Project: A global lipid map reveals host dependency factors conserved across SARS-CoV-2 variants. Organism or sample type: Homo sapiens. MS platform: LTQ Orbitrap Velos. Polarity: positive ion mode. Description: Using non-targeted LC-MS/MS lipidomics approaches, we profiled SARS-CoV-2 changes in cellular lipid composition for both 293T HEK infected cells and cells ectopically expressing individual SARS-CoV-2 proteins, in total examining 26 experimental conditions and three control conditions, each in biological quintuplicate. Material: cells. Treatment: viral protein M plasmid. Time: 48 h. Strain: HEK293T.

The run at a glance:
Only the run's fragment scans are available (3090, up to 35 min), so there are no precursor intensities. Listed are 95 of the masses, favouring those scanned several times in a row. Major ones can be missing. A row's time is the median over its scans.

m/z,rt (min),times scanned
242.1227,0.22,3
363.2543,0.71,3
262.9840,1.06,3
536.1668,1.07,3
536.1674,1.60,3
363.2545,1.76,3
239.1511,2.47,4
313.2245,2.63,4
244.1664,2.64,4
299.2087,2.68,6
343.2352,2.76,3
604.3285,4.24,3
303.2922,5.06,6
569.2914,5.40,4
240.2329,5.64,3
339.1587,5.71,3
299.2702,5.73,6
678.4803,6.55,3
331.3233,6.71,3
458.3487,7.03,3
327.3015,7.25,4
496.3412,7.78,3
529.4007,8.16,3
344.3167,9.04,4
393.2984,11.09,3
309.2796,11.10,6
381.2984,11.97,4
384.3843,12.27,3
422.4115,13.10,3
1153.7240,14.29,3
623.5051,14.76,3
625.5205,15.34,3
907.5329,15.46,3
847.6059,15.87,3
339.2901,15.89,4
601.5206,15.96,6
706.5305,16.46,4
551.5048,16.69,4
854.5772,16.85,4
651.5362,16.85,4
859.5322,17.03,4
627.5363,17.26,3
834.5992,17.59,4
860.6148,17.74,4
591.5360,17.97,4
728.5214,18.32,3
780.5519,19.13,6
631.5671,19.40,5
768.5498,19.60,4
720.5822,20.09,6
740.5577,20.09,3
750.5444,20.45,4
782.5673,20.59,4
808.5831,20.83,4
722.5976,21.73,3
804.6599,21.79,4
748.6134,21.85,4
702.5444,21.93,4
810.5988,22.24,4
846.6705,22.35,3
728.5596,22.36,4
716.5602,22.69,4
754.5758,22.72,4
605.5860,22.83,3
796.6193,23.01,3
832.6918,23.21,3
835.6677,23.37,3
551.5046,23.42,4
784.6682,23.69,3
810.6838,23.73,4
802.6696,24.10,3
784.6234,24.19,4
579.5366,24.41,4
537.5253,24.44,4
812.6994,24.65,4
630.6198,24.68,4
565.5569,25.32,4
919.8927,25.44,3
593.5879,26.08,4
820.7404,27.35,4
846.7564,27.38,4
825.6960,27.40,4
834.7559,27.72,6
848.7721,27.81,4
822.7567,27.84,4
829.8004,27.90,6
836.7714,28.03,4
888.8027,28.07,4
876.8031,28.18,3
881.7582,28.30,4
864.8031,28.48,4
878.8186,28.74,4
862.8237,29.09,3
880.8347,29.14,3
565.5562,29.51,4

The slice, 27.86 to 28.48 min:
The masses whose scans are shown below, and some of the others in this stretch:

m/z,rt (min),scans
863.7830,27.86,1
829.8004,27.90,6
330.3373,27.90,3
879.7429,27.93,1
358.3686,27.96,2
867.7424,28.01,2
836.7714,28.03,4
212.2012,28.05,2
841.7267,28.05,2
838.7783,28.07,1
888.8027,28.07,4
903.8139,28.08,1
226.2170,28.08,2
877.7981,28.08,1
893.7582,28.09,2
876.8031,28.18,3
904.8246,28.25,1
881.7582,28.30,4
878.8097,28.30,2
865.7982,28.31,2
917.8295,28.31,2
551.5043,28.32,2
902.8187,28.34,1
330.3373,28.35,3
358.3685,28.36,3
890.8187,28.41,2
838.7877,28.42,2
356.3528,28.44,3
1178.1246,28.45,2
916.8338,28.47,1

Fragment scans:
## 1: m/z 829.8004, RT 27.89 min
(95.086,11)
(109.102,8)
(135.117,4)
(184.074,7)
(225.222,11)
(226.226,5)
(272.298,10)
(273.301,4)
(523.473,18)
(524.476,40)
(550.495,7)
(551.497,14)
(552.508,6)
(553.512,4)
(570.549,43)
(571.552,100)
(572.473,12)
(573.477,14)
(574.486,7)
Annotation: Fragments with one fitting formula: 109.102 C8H13+, 95.086 C7H11+.

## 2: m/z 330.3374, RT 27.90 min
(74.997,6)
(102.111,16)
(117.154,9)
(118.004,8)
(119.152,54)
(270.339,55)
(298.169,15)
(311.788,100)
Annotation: Best ion formula, uncertain: C20H44NO2+. Much of the strong signal is not assigned to this ion.

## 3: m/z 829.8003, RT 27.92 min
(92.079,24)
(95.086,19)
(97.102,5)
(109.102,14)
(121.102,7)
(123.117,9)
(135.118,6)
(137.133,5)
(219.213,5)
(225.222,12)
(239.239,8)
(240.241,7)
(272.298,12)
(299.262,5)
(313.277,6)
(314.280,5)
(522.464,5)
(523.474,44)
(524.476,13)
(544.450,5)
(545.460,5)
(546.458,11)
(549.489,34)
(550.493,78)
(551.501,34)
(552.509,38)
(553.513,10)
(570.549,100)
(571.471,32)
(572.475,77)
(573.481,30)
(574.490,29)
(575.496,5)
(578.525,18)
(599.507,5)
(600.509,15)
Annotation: Fragments with one fitting formula: 135.118 C10H15+, 123.117 C9H15+, 121.102 C9H13+, 109.102 C8H13+, 97.102 C7H13+, 95.086 C7H11+.

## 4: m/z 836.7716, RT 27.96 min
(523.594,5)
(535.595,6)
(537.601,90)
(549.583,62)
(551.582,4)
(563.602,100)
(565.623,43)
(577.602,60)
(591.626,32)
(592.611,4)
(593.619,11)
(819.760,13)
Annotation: Composition C52H102NO6+; not identified further. A better scan would help confirm this.

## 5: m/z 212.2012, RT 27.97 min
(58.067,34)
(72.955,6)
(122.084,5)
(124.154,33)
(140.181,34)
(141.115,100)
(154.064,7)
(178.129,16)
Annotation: Best ion formula, uncertain: C13H26NO+. Much of the strong signal is not assigned to this ion.

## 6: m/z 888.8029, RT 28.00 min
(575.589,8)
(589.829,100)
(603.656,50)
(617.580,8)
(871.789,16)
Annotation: Best ion formula, uncertain: C56H106NO6+. Much of the strong signal is not assigned to this ion.

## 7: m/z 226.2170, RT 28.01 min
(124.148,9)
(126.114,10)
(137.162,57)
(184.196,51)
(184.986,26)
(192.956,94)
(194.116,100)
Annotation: Best ion formula, uncertain: C14H28NO+. A better scan would help confirm this. Much of the strong signal is not assigned to this ion.

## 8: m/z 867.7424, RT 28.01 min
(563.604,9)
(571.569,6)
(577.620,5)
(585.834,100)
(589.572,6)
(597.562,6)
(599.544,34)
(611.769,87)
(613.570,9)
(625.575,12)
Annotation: Composition C54H100NaO6+; not identified further. A better scan would help confirm this. Much of the strong signal is not assigned to this ion.

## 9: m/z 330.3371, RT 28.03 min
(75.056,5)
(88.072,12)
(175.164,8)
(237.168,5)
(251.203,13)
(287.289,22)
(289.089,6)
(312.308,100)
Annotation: Best ion formula, uncertain: C20H44NO2+. Much of the strong signal is not assigned to this ion.

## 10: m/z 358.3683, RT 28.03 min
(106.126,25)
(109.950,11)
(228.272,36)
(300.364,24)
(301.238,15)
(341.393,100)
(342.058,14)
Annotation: Best ion formula, uncertain: C22H48NO2+.

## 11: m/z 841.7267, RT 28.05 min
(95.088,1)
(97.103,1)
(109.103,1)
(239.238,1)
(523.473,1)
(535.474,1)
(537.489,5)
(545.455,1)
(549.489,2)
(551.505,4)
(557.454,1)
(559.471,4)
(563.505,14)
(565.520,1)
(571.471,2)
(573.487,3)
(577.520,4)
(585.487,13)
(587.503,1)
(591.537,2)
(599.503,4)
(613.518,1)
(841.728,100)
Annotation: C52H98NaO6+; most likely C52H98O6 as [M+Na]+. No structure assigned. Estimated probability 0.91. Class: Glycerolipids.
Assigned peaks:
  239.238: C16H31O+
  535.474: C34H63O4+
  537.489: C34H65O4+
  549.489: C35H65O4+
  551.505: C35H67O4+
  557.454: C34H62NaO4+
  563.505: C36H67O4+
  571.471: C35H64NaO4+
  585.487: C36H66NaO4+
  591.537: C38H71O4+
  599.503: C37H68NaO4+
  613.518: C38H70NaO4+
  841.728: C52H98NaO6+ precursor

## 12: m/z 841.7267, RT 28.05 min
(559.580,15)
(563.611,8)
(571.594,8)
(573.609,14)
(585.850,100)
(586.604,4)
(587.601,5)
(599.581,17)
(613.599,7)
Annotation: Composition C52H98NaO6+; not identified further. A better scan would help confirm this. Much of the strong signal is not assigned to this ion.

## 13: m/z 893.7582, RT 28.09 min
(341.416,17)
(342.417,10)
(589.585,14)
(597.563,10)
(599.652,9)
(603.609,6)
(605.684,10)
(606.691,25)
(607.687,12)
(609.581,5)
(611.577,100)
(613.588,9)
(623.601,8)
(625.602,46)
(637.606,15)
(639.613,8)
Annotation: Best ion formula, uncertain: C56H102NaO6+. A better scan would help confirm this.

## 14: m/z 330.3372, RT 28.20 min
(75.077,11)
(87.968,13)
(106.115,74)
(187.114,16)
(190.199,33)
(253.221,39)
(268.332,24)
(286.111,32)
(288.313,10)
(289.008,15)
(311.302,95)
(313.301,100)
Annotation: Best ion formula, uncertain: C20H44NO2+. Much of the strong signal is not assigned to this ion.

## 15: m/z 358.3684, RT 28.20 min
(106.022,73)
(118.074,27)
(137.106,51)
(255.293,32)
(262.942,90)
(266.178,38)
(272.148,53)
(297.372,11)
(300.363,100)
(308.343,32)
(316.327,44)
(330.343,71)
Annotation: Composition C22H48NO2+; not identified further. Much of the strong signal is not assigned to this ion.

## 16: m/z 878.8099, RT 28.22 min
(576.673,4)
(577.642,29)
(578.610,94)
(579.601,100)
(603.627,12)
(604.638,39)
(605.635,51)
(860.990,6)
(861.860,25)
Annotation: Best ion formula, uncertain: C55H106NO6+. What was isolated is the M+2 isotope of that ion.

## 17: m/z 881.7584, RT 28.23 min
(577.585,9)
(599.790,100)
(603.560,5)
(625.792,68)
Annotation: Composition C55H102NaO6+; not identified further. A better scan would help confirm this. Much of the strong signal is not assigned to this ion.

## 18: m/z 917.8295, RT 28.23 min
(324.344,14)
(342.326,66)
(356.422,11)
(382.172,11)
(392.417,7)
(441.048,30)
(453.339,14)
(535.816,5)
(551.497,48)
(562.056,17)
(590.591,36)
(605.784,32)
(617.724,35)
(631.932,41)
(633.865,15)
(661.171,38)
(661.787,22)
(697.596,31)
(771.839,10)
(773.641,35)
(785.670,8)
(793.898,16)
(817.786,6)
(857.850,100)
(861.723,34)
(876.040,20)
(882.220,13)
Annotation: Best ion formula, uncertain: C57H109N2O6+. This ion alone may not settle the call.

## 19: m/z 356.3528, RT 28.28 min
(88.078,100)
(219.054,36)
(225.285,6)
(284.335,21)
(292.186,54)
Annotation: Best ion formula, uncertain: C22H46NO2+. Much of the strong signal is not assigned to this ion.

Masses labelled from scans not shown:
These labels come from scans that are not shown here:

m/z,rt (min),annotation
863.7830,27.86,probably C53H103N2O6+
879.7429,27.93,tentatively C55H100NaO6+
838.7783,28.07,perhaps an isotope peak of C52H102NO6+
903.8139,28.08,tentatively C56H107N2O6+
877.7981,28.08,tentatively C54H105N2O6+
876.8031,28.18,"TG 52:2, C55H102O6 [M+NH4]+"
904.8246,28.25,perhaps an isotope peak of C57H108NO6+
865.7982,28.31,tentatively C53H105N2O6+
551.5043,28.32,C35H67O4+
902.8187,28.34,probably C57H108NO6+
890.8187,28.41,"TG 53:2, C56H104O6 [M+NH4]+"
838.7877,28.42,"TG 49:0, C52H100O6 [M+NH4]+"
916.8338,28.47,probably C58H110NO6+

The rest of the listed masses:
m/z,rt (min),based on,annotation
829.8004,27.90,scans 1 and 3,no label
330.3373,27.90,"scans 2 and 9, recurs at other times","tentatively C20H44NO2+ (the spectrum may be mixed) (perhaps background, or a peak's tail)"
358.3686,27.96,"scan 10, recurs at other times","tentatively C22H48NO2+ (perhaps background, or a peak's tail)"
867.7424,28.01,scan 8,probably C54H100NaO6+ (the spectrum may be mixed)
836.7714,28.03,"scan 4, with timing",probably [M+NH4]+ of the molecule that gives 841.7267 (C52H98O6)
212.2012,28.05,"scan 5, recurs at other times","tentatively C13H26NO+ (the spectrum may be mixed) (perhaps background, or a peak's tail)"
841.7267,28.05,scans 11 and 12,probably C52H98O6 [M+Na]+
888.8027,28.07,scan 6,tentatively C56H106NO6+ (the spectrum may be mixed)
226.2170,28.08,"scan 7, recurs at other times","tentatively C14H28NO+ (the spectrum may be mixed) (perhaps background, or a peak's tail)"
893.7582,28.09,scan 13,tentatively C56H102NaO6+
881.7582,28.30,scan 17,probably C55H102NaO6+ (the spectrum may be mixed)
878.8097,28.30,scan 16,perhaps an isotope peak of C55H106NO6+
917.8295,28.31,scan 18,tentatively C57H109N2O6+
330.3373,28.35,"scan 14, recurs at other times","tentatively C20H44NO2+ (the spectrum may be mixed) (perhaps background, or a peak's tail)"
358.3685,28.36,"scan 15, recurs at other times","probably C22H48NO2+ (the spectrum may be mixed) (perhaps background, or a peak's tail)"
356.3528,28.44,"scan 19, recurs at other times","tentatively C22H46NO2+ (the spectrum may be mixed) (perhaps background, or a peak's tail)"
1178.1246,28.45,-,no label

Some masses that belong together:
- At 28.05 min, 2 masses probably come from one molecule, C52H98O6: 841.7267 [M+Na]+ and 836.7714 [M+NH4]+.